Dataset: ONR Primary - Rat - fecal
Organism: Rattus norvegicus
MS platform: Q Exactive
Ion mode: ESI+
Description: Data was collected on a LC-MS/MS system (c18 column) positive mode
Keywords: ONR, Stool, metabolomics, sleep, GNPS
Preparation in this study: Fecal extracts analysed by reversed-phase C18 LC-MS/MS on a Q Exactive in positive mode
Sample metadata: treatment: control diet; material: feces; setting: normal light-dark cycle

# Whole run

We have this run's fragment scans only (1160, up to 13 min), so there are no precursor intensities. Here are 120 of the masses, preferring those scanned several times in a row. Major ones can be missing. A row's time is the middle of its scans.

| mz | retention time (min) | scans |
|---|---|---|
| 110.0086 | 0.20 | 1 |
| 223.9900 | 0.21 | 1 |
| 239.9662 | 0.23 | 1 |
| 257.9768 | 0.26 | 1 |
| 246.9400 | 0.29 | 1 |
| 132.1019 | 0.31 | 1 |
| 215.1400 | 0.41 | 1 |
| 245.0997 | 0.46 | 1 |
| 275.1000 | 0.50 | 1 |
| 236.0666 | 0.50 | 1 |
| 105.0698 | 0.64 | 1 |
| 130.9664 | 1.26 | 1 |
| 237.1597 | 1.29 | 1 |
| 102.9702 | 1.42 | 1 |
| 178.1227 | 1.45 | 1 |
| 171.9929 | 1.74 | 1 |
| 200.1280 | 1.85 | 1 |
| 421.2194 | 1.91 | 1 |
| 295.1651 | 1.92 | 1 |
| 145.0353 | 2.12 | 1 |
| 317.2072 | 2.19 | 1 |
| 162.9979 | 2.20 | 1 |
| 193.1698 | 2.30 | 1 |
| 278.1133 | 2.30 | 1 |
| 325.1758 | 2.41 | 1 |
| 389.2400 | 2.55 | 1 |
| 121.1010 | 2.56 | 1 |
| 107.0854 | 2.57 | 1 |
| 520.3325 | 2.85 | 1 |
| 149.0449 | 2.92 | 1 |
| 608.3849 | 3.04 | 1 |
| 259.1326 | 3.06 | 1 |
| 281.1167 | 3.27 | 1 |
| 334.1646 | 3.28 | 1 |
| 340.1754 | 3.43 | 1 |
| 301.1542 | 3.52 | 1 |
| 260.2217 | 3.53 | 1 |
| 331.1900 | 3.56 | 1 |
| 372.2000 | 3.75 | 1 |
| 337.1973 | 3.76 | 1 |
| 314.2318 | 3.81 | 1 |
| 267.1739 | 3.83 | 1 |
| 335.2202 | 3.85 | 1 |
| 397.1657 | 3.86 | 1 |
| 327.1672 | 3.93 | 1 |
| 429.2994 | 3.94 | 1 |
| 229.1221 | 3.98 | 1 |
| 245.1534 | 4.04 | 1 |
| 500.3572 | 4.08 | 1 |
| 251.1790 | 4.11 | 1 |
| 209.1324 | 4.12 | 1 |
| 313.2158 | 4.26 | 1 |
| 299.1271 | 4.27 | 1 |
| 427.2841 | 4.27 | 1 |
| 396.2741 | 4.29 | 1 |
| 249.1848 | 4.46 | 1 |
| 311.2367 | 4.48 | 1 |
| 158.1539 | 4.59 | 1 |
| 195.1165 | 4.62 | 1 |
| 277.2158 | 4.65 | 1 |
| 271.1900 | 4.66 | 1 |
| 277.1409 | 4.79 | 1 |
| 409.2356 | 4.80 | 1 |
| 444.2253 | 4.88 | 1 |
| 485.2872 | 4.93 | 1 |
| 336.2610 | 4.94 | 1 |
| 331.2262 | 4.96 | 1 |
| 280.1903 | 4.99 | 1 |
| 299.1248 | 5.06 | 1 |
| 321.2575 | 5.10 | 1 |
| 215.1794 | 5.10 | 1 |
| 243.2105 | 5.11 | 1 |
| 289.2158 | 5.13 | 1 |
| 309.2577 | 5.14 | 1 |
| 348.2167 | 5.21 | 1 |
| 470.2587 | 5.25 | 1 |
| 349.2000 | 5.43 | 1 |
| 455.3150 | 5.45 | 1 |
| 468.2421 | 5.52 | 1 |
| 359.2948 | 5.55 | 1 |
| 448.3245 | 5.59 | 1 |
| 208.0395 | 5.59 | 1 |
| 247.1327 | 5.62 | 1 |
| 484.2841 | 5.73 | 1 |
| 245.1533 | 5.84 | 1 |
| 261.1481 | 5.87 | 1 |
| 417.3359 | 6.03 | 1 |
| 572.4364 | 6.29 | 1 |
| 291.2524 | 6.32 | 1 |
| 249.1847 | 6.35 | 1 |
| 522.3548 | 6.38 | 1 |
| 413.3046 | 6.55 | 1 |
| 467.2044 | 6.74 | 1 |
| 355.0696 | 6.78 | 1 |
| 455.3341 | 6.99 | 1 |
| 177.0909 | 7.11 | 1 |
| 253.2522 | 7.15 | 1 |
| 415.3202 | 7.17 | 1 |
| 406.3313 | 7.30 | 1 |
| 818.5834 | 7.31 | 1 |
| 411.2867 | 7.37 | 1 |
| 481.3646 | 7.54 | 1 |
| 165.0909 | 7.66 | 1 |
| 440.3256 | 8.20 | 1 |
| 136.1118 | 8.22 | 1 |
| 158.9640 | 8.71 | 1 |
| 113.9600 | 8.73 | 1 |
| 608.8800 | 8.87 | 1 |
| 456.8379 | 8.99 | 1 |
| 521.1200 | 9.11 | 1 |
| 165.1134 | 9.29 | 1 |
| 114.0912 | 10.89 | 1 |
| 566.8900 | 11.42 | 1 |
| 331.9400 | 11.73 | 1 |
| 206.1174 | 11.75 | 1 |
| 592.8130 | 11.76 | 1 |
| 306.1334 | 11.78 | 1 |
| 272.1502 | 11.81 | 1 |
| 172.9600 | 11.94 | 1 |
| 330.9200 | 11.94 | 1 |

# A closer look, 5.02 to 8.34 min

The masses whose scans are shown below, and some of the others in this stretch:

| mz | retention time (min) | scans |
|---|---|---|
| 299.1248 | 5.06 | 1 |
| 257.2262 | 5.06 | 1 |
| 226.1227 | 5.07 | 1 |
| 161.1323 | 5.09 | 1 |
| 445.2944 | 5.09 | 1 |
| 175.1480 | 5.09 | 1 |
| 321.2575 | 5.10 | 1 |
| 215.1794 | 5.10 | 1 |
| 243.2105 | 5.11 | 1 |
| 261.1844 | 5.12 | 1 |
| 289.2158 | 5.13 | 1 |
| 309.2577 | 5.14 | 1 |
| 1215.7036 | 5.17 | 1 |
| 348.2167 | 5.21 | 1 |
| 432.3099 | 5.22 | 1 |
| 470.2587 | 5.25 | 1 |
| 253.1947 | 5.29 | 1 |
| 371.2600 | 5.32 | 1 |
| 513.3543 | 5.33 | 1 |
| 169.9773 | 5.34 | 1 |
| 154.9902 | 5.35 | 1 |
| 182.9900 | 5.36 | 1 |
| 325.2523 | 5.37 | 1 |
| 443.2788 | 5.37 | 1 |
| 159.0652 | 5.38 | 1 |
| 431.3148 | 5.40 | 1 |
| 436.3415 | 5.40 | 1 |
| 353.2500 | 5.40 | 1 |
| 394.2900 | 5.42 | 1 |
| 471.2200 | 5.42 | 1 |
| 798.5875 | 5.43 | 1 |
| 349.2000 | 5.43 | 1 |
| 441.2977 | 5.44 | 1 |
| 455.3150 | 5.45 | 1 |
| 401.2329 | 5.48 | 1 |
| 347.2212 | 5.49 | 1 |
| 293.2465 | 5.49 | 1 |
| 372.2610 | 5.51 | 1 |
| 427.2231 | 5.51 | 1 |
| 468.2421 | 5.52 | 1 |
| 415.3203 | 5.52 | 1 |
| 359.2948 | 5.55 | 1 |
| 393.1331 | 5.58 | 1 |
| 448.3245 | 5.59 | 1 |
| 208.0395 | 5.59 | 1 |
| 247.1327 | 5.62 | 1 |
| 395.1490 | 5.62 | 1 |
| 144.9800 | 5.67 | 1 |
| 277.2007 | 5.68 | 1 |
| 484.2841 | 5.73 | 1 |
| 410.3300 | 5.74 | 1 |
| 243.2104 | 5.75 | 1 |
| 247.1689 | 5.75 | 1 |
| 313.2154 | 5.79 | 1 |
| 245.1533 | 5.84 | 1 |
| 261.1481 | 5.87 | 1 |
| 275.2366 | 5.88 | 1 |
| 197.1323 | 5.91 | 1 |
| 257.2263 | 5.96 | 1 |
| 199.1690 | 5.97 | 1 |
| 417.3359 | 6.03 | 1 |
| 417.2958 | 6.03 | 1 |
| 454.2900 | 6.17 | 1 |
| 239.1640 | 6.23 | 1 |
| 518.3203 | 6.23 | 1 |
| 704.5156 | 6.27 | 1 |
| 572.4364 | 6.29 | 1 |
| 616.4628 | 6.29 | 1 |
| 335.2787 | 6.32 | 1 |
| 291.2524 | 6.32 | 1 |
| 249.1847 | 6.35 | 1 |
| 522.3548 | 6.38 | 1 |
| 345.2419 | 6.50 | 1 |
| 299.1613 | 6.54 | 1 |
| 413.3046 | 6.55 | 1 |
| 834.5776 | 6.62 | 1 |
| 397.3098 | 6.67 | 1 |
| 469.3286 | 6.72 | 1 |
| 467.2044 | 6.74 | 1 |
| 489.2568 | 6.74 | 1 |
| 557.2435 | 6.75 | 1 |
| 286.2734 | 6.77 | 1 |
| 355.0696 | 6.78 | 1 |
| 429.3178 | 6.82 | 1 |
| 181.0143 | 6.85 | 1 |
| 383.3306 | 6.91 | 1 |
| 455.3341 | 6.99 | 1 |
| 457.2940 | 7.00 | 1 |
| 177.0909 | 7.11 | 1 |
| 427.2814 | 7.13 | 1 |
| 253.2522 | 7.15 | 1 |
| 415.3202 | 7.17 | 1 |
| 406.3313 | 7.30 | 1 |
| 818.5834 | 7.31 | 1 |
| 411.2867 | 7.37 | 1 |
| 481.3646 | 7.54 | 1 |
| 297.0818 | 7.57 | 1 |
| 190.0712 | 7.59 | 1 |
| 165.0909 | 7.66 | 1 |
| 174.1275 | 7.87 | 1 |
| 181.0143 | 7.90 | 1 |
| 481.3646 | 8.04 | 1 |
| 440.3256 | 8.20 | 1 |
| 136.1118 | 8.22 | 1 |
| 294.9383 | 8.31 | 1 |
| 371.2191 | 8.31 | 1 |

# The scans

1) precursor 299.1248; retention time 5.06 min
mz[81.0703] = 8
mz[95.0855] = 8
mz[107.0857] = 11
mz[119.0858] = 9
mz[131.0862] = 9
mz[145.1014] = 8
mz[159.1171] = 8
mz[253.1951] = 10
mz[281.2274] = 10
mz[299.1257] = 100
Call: Composition C16H20NaO4+; not identified further. This ion alone may not settle the call. (p = 0.94).
Assigned peaks: m/z 81.0703 C6H9+ | m/z 95.0855 C7H11+ | m/z 107.0857 C8H11+ | m/z 119.0858 C9H11+ | m/z 131.0862 C10H11+ | m/z 145.1014 C11H13+ | m/z 159.1171 C12H15+ | m/z 299.1257 precursor

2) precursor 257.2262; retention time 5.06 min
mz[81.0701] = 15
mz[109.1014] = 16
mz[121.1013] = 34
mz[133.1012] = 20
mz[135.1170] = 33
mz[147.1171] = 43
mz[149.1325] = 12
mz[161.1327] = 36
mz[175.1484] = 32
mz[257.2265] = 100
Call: Composition C19H29+; not identified further. (p = 1.00).
Assigned peaks: m/z 81.0701 C6H9+ | m/z 109.1014 C8H13+ | m/z 121.1013 C9H13+ | m/z 133.1012 C10H13+ | m/z 135.1170 C10H15+ | m/z 147.1171 C11H15+ | m/z 149.1325 C11H17+ | m/z 161.1327 C12H17+ | m/z 175.1484 C13H19+ | m/z 257.2265 precursor

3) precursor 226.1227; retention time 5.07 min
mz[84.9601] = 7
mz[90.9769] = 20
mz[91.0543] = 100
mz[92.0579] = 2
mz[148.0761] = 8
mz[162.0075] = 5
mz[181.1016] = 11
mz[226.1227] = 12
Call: Composition C15H16NO+; not identified further. (p = 1.00).
Assigned peaks: m/z 91.0543 C7H7+ | m/z 148.0761 C9H10NO+ | m/z 181.1016 C14H13+ | m/z 226.1227 precursor

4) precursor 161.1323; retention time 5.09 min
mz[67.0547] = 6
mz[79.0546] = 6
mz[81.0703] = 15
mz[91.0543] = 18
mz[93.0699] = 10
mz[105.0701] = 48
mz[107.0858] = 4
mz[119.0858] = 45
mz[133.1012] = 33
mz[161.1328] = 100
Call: Composition C12H17+; not identified further. (p = 0.99).
Assigned peaks: m/z 67.0547 C5H7+ | m/z 79.0546 C6H7+ | m/z 81.0703 C6H9+ | m/z 91.0543 C7H7+ | m/z 93.0699 C7H9+ | m/z 105.0701 C8H9+ | m/z 107.0858 C8H11+ | m/z 119.0858 C9H11+ | m/z 133.1012 C10H13+ | m/z 161.1328 precursor

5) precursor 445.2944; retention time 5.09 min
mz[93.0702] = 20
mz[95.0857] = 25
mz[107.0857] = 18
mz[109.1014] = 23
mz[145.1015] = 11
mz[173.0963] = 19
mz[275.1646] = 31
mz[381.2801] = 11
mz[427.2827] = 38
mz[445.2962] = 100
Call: Composition C27H41O5+; not identified further. (p = 0.99).
Assigned peaks: m/z 93.0702 C7H9+ | m/z 95.0857 C7H11+ | m/z 107.0857 C8H11+ | m/z 109.1014 C8H13+ | m/z 145.1015 C11H13+ | m/z 173.0963 C12H13O+ | m/z 275.1646 C17H23O3+ | m/z 381.2801 C26H37O2+ | m/z 427.2827 C27H39O4+ | m/z 445.2962 precursor

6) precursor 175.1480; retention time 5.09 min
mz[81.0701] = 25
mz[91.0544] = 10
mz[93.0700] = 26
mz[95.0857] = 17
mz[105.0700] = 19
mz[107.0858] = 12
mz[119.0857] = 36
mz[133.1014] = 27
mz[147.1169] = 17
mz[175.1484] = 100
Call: Composition C13H19+; not identified further. (p = 1.00).
Assigned peaks: m/z 81.0701 C6H9+ | m/z 91.0544 C7H7+ | m/z 93.0700 C7H9+ | m/z 95.0857 C7H11+ | m/z 105.0700 C8H9+ | m/z 107.0858 C8H11+ | m/z 119.0857 C9H11+ | m/z 133.1014 C10H13+ | m/z 147.1169 C11H15+ | m/z 175.1484 precursor

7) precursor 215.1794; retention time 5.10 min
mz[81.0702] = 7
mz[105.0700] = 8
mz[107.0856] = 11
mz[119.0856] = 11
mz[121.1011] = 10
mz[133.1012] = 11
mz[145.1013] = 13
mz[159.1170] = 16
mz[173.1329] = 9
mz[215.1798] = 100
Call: Composition C16H23+; not identified further. (p = 1.00).
Assigned peaks: m/z 81.0702 C6H9+ | m/z 105.0700 C8H9+ | m/z 107.0856 C8H11+ | m/z 119.0856 C9H11+ | m/z 121.1011 C9H13+ | m/z 133.1012 C10H13+ | m/z 145.1013 C11H13+ | m/z 159.1170 C12H15+ | m/z 173.1329 C13H17+ | m/z 215.1798 precursor

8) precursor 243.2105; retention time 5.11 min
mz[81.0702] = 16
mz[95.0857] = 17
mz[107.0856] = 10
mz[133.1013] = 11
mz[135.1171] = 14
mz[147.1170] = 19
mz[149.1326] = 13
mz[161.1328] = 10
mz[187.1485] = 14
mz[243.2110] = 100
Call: Composition C18H27+; not identified further. (p = 1.00).
Assigned peaks: m/z 81.0702 C6H9+ | m/z 95.0857 C7H11+ | m/z 107.0856 C8H11+ | m/z 133.1013 C10H13+ | m/z 135.1171 C10H15+ | m/z 147.1170 C11H15+ | m/z 149.1326 C11H17+ | m/z 161.1328 C12H17+ | m/z 187.1485 C14H19+ | m/z 243.2110 precursor

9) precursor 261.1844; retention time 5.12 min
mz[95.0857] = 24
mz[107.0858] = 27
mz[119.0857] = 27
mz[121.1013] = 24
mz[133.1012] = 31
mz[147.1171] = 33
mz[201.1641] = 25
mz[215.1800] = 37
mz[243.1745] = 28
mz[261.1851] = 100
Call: Composition C17H25O2+; not identified further. This scan alone may not settle the call. (p = 0.96).
Assigned peaks: m/z 95.0857 C7H11+ | m/z 107.0858 C8H11+ | m/z 119.0857 C9H11+ | m/z 121.1013 C9H13+ | m/z 133.1012 C10H13+ | m/z 147.1171 C11H15+ | m/z 201.1641 C15H21+ | m/z 215.1800 C16H23+ | m/z 243.1745 C17H23O+ | m/z 261.1851 precursor

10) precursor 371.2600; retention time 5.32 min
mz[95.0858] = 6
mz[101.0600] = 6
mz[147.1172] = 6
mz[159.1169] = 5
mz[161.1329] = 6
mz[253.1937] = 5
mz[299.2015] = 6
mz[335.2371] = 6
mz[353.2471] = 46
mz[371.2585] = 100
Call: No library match. No formula scored well. Small ions: 161.1329 C12H17+, 159.1169 C12H15+, 147.1172 C11H15+, 101.0600 C5H9O2+, 95.0858 C7H11+.

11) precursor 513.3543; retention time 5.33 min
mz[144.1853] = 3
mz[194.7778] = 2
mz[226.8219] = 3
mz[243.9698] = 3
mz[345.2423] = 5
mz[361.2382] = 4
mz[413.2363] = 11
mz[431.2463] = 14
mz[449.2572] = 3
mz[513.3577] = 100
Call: Composition C30H50NaO5+; not identified further. This scan alone may not settle the call.

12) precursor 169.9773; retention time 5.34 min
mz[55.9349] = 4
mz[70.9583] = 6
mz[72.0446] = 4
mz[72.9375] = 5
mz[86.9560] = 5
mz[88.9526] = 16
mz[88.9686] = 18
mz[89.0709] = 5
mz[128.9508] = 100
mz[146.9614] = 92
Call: Likely inorganic or metal-containing ion. (p = 0.80)

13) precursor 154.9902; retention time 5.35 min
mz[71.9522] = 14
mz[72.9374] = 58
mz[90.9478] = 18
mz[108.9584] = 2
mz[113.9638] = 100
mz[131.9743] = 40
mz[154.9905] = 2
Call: Likely inorganic or metal-containing ion. (p = 0.80)

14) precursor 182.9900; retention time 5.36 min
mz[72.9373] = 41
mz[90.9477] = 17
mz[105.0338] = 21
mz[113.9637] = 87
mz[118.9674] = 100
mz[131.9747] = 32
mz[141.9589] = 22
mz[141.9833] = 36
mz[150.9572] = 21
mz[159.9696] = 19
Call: Likely inorganic or metal-containing ion. (p = 0.80)

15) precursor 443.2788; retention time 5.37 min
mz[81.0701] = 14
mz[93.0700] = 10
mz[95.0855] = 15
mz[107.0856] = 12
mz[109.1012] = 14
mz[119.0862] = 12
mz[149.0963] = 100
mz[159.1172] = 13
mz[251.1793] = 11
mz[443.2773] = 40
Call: Composition C27H39O5+; not identified further. (p = 0.99).
Assigned peaks: m/z 81.0701 C6H9+ | m/z 93.0700 C7H9+ | m/z 95.0855 C7H11+ | m/z 107.0856 C8H11+ | m/z 109.1012 C8H13+ | m/z 119.0862 C9H11+ | m/z 149.0963 C10H13O+ | m/z 159.1172 C12H15+ | m/z 251.1793 C19H23+ | m/z 443.2773 precursor

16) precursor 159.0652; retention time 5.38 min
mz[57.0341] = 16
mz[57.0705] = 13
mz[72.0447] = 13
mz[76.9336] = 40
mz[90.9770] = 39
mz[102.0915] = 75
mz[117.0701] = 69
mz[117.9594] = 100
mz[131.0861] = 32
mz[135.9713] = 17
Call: Likely inorganic or metal-containing ion. This scan alone may not settle the call. (p = 0.78)

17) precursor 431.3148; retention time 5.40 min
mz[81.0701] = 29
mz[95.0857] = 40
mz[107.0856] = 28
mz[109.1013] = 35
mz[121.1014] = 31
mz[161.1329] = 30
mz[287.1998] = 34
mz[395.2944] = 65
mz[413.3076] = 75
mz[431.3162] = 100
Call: Composition C27H43O4+; not identified further. (p = 1.00).
Assigned peaks: m/z 81.0701 C6H9+ | m/z 95.0857 C7H11+ | m/z 107.0856 C8H11+ | m/z 109.1013 C8H13+ | m/z 121.1014 C9H13+ | m/z 161.1329 C12H17+ | m/z 287.1998 C19H27O2+ | m/z 395.2944 C27H39O2+ | m/z 431.3162 precursor

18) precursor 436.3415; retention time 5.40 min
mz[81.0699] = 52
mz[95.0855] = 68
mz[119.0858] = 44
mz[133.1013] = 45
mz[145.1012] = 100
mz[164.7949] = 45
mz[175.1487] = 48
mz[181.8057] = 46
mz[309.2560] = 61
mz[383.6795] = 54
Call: [M+NH4]+ of C26H42O4; best candidate, uncertain: Maxacalcitol, C=C1C(=CC=C2CCCC3(C)C2CCC3C(C)OCCC(C)(C)O)CC(O)CC1O. (p = 0.62).
Structure candidates for C26H42O4 [M+NH4]+, most likely first: Maxacalcitol, C=C1C(=CC=C2CCCC3(C)C2CCC3C(C)OCCC(C)(C)O)CC(O)CC1O, p=0.62 | CCC1C(O)C2C3CCC(C(C)COC(C)=O)C3(C)CCC2C2(C)CCC(=O)CC12, p=0.06 | other, p=0.32
Assigned peaks: m/z 81.0699 C6H9+ | m/z 95.0855 C7H11+ | m/z 119.0858 C9H11+ | m/z 133.1013 C10H13+ | m/z 145.1012 C11H13+ | m/z 175.1487 C13H19+

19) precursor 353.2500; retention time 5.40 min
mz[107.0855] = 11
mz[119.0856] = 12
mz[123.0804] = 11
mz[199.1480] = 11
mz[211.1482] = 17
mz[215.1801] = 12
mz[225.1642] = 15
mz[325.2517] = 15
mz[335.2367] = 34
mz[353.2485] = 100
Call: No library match. No formula scored well. Small ions: 123.0804 C8H11O+, 119.0856 C9H11+, 107.0855 C8H11+.

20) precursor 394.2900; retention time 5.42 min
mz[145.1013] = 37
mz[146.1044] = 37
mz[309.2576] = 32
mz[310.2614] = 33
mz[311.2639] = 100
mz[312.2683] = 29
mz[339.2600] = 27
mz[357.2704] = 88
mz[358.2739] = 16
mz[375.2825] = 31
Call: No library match. No formula scored well. Small ions: 145.1013 C11H13+.

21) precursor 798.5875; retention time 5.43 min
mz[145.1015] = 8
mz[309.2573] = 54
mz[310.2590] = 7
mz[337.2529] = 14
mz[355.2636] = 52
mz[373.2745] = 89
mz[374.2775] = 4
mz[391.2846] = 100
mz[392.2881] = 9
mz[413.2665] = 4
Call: [2M+NH4]+ of C24H38O4; probably 12-Ketolithocholic acid, CC(CCC(=O)O)C1CCC2C3CCC4CC(O)CCC4(C)C3CC(=O)C12C or a near isomer. (p = 0.76). Class: Steroids and steroid derivatives. This ion alone may not settle the call.
Assigned peaks: m/z 145.1015 C11H13+ | m/z 309.2573 C23H33+ | m/z 337.2529 C24H33O+ | m/z 355.2636 C24H35O2+ | m/z 373.2745 C24H37O3+ | m/z 391.2846 C24H39O4+

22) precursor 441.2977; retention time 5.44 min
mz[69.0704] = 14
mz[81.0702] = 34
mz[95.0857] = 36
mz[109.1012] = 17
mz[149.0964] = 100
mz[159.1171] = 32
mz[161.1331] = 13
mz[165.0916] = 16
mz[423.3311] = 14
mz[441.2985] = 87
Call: Appears at about the same time as scan 18, and together they fit one molecule, C26H42O4, as [M+NH4]+ there and [M+Na]+ here. [M+Na]+ of C26H42O4; best candidate, uncertain: Maxacalcitol, C=C1C(=CC=C2CCCC3(C)C2CCC3C(C)OCCC(C)(C)O)CC(O)CC1O. (p = 0.56).
Structure candidates for C26H42O4 [M+Na]+, most likely first: Maxacalcitol, C=C1C(=CC=C2CCCC3(C)C2CCC3C(C)OCCC(C)(C)O)CC(O)CC1O, p=0.56 | CCC1C(=O)C2C3CCC(C(C)CCC(=O)O)C3(C)CCC2C2(C)CCC(O)CC12, p=0.09 | C=C1C(=CC=C2CCCC3(C)C2CCC3C(C)COCC(C)(C)O)CC(O)CC1O, p=0.05 | CC1OC(O)C2C1C(O)CC1C3(C)CCC4C(C)(C)CCCC4(C)C3CC(=O)C21C, p=0.04 | other, p=0.26
Assigned peaks: m/z 69.0704 C5H9+ | m/z 81.0702 C6H9+ | m/z 95.0857 C7H11+ | m/z 109.1012 C8H13+ | m/z 149.0964 C10H13O+ | m/z 159.1171 C12H15+ | m/z 161.1331 C12H17+ | m/z 165.0916 C10H13O2+ | m/z 441.2985 precursor

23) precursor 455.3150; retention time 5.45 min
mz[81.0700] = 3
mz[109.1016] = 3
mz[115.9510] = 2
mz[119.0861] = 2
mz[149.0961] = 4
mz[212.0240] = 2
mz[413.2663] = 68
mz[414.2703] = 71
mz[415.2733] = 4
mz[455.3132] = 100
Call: Ion formula probably C27H44NaO4+.

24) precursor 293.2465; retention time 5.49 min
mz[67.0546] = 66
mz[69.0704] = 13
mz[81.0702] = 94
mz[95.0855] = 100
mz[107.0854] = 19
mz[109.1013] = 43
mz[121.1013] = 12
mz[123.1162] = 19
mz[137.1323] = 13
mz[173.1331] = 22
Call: Tentatively the lipid FA 18:3 methyl ester (C19H32O2, [M+H]+). (p = 0.58).
Assigned peaks: m/z 67.0546 C5H7+ | m/z 69.0704 C5H9+ | m/z 81.0702 C6H9+ | m/z 95.0855 C7H11+ | m/z 107.0854 C8H11+ | m/z 109.1013 C8H13+ | m/z 121.1013 C9H13+ | m/z 123.1162 C9H15+ | m/z 137.1323 C10H17+

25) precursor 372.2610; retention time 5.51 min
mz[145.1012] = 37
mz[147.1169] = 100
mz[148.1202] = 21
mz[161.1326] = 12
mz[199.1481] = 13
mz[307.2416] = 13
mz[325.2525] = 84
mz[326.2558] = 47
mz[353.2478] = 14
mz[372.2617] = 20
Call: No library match. No formula scored well. Precursor loses CH2O2 to 326.2558. Small ions: 161.1326 C12H17+, 147.1169 C11H15+, 145.1012 C11H13+.

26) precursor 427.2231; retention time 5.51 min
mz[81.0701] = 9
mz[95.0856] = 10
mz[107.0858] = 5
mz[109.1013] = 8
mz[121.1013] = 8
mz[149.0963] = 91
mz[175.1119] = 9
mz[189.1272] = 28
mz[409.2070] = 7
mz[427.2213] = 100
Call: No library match. Tentative formulas, best first: C24H31N2O5+, score 0.19; C22H36O6P+, score 0.12. Small ions: 149.0963 C10H13O+, 121.1013 C9H13+, 109.1013 C8H13+, 107.0858 C8H11+, 95.0856 C7H11+, 81.0701 C6H9+.

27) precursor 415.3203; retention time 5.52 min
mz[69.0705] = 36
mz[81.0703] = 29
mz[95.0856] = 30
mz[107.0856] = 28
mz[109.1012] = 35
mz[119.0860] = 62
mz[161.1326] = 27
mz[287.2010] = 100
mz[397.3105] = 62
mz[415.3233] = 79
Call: Level 3: related to the [M+H]+ ion of 24-oxocholesterol (LMST01010133), CC(C)C(=O)CCC(C)C1CCC2C3CC=C4CC(O)CCC4(C)C3CCC12C, with +O -H2 (+13.9793 Da). So [M+H]+ of C27H42O3. The link is tentative.
Assigned peaks: m/z 69.0705 C5H9+ | m/z 81.0703 C6H9+ | m/z 95.0856 C7H11+ | m/z 107.0856 C8H11+ | m/z 109.1012 C8H13+ | m/z 119.0860 C9H11+ | m/z 161.1326 C12H17+ | m/z 287.2010 C19H27O2+ | m/z 397.3105 C27H41O2+ | m/z 415.3233 precursor

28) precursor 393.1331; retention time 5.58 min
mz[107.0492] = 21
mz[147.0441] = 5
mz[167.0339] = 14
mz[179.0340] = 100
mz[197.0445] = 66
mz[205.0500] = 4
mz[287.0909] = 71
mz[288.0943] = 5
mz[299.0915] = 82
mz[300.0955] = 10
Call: Likely formula C23H20O6 ([M+H]+, ion C23H21O6+). (p = 1.00).
Structure candidates for C23H20O6 [M+H]+, most likely first: COc1cc(O)c(Cc2ccccc2O)c(O)c1C(=O)C=Cc1ccc(O)cc1, p=0.17 | methylphelligrin A, COc1cc2c(c(O)c1Cc1ccccc1O)C(=O)CC(c1ccc(O)cc1)O2, p=0.14 | Methylphelligrin B, COc1cc(O)c2c(c1Cc1ccccc1O)OC(c1ccc(O)cc1)CC2=O, p=0.11 | COc1cc(O)c(Cc2ccccc2O)c2c1C(=O)CC(c1ccc(O)cc1)O2 (in silico), p=0.10 | other, p=0.48
Assigned peaks: m/z 107.0492 C7H7O+ | m/z 147.0441 C9H7O2+ | m/z 167.0339 C8H7O4+ | m/z 179.0340 C9H7O4+ | m/z 197.0445 C9H9O5+ | m/z 287.0909 C16H15O5+ | m/z 299.0915 C17H15O5+

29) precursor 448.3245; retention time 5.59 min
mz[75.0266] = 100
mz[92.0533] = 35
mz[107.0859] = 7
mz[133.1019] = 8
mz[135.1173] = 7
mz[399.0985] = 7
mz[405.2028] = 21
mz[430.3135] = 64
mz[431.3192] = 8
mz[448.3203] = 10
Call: Ion formula probably C27H46NO2S+. (p = 0.58).
Structure candidates for C27H47NO3S [M+H-H2O]+, most likely first: CSCCNC(=O)CCC(C)C1CCC2C3C(O)CC4CC(O)CCC4(C)C3CCC12C, p=0.41 | CSCCNC(=O)CCC(C)C1CCC2C3CCC4CC(O)CCC4(C)C3CC(O)C12C, p=0.05 | other, p=0.54
Assigned peaks: m/z 75.0266 C3H7S+ | m/z 92.0533 C3H10NS+ | m/z 107.0859 C8H11+ | m/z 133.1019 C10H13+ | m/z 135.1173 C10H15+ | m/z 430.3135 C27H44NOS+ | m/z 448.3203 precursor

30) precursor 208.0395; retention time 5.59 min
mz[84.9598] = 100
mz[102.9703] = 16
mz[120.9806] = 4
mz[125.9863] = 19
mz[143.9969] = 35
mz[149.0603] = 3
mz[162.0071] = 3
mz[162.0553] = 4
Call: Likely calcium adduct ion: CaC7H10N3O2+. (p = 0.80)

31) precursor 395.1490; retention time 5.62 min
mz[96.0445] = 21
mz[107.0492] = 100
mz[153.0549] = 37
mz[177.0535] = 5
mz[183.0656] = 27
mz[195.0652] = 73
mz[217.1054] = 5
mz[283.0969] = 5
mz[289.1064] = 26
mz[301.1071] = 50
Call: [M+H]+ of C23H22O6; best candidate, uncertain: COc1cc(O)c(Cc2ccccc2O)c(O)c1C(=O)CCc1ccc(O)cc1. (p = 0.58).
Structure candidates for C23H22O6 [M+H]+, most likely first: COc1cc(O)c(Cc2ccccc2O)c(O)c1C(=O)CCc1ccc(O)cc1, p=0.58 | other, p=0.42
Assigned peaks: m/z 107.0492 C7H7O+ | m/z 153.0549 C8H9O3+ | m/z 183.0656 C9H11O4+ | m/z 195.0652 C10H11O4+ | m/z 283.0969 C17H15O4+ | m/z 289.1064 C16H17O5+ | m/z 301.1071 C17H17O5+

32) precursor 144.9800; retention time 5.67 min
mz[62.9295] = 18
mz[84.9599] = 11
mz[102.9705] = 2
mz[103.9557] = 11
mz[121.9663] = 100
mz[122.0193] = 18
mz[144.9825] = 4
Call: Likely inorganic or metal-containing ion. (p = 0.80)

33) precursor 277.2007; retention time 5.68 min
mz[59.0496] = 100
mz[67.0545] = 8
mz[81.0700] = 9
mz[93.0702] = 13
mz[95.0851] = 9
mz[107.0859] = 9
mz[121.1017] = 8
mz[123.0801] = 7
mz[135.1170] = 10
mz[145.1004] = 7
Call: Ion formula probably C14H29O5+. (p = 0.82).
Assigned peaks: m/z 59.0496 C3H7O+ | m/z 67.0545 C5H7+ | m/z 81.0700 C6H9+ | m/z 93.0702 C7H9+ | m/z 95.0851 C7H11+ | m/z 107.0859 C8H11+ | m/z 121.1017 C9H13+ | m/z 123.0801 C8H11O+ | m/z 135.1170 C10H15+ | m/z 145.1004 C11H13+

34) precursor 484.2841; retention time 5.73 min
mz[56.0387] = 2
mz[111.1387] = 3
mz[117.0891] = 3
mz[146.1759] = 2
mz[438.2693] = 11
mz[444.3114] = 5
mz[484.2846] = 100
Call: Ion formula probably C27H43NNaO3S+. This ion alone may not settle the call.

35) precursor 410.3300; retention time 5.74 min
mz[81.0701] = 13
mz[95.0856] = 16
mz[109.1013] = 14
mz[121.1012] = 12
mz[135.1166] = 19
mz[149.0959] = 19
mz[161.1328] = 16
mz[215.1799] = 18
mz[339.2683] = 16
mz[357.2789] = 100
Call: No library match. No formula scored well. Small ions: 161.1328 C12H17+, 135.1166 C10H15+, 121.1012 C9H13+, 109.1013 C8H13+, 95.0856 C7H11+, 81.0701 C6H9+.

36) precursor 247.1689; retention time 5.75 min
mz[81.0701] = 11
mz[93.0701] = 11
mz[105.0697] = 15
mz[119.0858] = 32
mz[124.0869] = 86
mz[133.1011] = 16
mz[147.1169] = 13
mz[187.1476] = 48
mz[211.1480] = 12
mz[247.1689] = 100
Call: Composition C16H23O2+; not identified further. (p = 1.00).
Assigned peaks: m/z 81.0701 C6H9+ | m/z 93.0701 C7H9+ | m/z 105.0697 C8H9+ | m/z 119.0858 C9H11+ | m/z 133.1011 C10H13+ | m/z 147.1169 C11H15+ | m/z 187.1476 C14H19+ | m/z 211.1480 C16H19+ | m/z 247.1689 precursor

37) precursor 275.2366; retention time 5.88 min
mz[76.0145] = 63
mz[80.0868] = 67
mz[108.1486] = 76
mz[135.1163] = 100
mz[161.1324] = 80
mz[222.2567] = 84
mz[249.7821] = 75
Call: Ion formula probably C19H31O+.

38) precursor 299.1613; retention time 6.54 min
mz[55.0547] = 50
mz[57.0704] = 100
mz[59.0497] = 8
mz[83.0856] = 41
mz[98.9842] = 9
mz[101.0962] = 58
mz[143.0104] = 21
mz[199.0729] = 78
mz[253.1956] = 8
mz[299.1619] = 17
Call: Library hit: Bis(2-butoxyethyl) hydrogen phosphate; C12H27O6P; [M+H]+; CCCCOCCOP(=O)(O)OCCOCCCC.
Assigned peaks: m/z 55.0547 C4H7+ | m/z 57.0704 C4H9+ from *CCCC | m/z 59.0497 C3H7O+ | m/z 83.0856 C6H11+ | m/z 98.9842 H4O4P+ | m/z 101.0962 C6H13O+ from *CCOCCCC | m/z 143.0104 C2H8O5P+ | m/z 199.0729 C6H16O5P+ from *OP(=O)(O)OCCOCCCC | m/z 299.1619 precursor

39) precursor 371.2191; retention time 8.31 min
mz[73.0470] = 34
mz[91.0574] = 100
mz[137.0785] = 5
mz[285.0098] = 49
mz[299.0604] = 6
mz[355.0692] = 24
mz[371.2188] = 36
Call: Likely siloxane background ion. (p = 0.95)

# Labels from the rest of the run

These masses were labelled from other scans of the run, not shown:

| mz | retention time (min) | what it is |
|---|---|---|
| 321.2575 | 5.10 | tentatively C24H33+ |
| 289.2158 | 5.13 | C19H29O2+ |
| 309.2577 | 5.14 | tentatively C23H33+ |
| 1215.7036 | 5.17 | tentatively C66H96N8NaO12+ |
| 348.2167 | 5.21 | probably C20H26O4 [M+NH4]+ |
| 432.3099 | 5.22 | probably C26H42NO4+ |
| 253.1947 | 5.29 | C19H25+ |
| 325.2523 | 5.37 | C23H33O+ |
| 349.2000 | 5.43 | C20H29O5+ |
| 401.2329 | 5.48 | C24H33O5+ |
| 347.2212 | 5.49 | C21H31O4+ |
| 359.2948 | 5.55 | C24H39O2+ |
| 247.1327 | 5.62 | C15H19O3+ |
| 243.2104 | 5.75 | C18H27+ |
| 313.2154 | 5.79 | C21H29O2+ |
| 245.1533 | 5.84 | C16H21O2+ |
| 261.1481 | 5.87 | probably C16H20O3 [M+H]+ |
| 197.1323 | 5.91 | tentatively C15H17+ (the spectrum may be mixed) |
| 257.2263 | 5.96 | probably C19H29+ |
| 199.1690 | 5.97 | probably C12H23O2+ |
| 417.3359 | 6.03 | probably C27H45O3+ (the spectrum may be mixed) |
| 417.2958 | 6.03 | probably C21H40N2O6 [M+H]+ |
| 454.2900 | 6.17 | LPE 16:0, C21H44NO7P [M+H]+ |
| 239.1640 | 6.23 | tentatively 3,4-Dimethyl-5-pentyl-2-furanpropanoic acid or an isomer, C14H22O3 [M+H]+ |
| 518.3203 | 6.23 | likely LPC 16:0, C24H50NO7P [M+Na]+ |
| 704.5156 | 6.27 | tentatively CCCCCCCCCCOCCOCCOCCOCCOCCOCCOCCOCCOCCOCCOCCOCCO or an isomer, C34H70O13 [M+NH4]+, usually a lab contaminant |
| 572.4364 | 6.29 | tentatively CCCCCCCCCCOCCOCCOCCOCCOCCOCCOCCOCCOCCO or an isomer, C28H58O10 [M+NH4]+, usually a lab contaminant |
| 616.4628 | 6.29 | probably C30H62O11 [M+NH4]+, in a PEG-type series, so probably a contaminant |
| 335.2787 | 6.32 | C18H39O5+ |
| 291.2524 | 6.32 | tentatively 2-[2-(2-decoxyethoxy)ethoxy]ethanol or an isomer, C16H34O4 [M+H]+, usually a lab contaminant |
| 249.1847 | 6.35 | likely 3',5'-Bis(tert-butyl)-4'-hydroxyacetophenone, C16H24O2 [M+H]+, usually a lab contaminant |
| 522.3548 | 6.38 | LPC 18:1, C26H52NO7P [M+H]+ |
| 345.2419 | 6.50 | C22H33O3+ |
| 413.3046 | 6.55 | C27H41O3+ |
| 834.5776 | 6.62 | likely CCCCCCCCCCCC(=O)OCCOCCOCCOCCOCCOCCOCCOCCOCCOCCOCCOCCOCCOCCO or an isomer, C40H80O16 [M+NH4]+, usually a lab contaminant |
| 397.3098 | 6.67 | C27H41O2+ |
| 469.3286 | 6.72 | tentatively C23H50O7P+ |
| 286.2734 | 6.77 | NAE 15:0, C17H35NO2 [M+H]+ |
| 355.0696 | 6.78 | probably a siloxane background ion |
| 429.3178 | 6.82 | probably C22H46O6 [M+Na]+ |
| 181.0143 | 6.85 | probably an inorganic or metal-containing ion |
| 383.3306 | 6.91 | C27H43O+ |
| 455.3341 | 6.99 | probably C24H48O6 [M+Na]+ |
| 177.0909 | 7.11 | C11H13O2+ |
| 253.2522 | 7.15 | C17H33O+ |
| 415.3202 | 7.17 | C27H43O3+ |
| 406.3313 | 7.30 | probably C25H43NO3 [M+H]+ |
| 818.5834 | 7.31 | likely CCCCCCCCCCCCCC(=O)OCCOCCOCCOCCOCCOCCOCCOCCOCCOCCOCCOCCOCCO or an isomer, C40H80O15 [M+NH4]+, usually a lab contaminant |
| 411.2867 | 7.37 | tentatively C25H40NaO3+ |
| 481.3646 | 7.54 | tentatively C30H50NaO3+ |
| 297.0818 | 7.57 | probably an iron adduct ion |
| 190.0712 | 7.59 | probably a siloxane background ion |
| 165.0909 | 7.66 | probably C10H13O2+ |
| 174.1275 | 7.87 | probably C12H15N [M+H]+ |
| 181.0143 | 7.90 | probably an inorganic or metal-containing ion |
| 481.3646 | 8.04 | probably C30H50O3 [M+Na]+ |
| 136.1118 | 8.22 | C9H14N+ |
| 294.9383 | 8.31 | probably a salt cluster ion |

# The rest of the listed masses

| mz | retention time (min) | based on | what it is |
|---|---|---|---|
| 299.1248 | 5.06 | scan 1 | probably C16H20NaO4+ |
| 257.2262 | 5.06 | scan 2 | C19H29+ |
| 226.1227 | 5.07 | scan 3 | C15H16NO+ |
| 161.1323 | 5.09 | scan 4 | C12H17+ |
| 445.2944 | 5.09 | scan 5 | C27H41O5+ |
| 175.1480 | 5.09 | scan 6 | C13H19+ |
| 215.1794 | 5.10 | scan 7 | C16H23+ |
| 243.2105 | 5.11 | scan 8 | C18H27+ |
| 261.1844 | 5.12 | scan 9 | probably C17H25O2+ |
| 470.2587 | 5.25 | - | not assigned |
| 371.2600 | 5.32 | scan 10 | not assigned |
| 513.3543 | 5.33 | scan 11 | probably C30H50NaO5+ |
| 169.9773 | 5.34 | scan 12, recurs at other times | probably an inorganic or metal-containing ion (perhaps background, or a peak's tail) |
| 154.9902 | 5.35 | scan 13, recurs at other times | probably an inorganic or metal-containing ion (perhaps background, or a peak's tail) |
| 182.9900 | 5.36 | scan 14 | probably an inorganic or metal-containing ion |
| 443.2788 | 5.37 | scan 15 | C27H39O5+ |
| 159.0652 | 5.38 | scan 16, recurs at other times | probably an inorganic or metal-containing ion (perhaps background, or a peak's tail) |
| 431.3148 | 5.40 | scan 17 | C27H43O4+ |
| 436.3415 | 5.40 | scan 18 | tentatively Maxacalcitol, C26H42O4 [M+NH4]+ |
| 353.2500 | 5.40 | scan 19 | not assigned |
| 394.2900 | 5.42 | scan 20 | not assigned |
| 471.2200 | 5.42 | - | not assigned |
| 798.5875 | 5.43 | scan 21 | likely 12-Ketolithocholic acid or an isomer, C24H38O4 [2M+NH4]+ |
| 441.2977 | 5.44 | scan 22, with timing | probably [M+Na]+ of the molecule that gives 436.3415 (tentatively Maxacalcitol) |
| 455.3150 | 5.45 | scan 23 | tentatively C27H44NaO4+ |
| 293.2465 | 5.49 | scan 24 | tentatively FA 18:3 methyl ester, C19H32O2 [M+H]+ |
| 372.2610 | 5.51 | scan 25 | not assigned |
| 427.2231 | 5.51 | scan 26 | not assigned |
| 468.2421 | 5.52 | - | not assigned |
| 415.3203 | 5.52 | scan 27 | probably C27H42O3 [M+H]+ |
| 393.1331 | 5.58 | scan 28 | probably C23H20O6 [M+H]+ |
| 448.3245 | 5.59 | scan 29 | tentatively C27H46NO2S+ |
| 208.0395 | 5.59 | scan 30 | probably a calcium adduct ion |
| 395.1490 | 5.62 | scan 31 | tentatively COc1cc(O)c(Cc2ccccc2O)c(O)c1C(=O)CCc1ccc(O)cc1, C23H22O6 [M+H]+ |
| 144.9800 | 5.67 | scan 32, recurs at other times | probably an inorganic or metal-containing ion (perhaps background, or a peak's tail) |
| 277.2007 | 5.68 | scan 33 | tentatively C14H29O5+ |
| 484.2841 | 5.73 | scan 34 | tentatively C27H43NNaO3S+ |
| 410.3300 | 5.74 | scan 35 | not assigned |
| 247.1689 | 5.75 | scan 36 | C16H23O2+ |
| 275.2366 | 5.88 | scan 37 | tentatively C19H31O+ |
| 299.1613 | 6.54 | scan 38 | putatively Bis(2-butoxyethyl) hydrogen phosphate, C12H27O6P [M+H]+, usually a lab contaminant |
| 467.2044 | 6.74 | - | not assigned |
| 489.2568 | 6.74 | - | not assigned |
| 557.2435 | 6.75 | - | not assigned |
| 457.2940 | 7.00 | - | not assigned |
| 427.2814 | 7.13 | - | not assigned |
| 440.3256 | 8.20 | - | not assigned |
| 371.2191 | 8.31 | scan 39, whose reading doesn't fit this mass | not assigned |

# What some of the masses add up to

- At 5.40 min, 2 masses probably come from one molecule, tentatively Maxacalcitol (C26H42O4): 436.3415 [M+NH4]+ and 441.2977 [M+Na]+.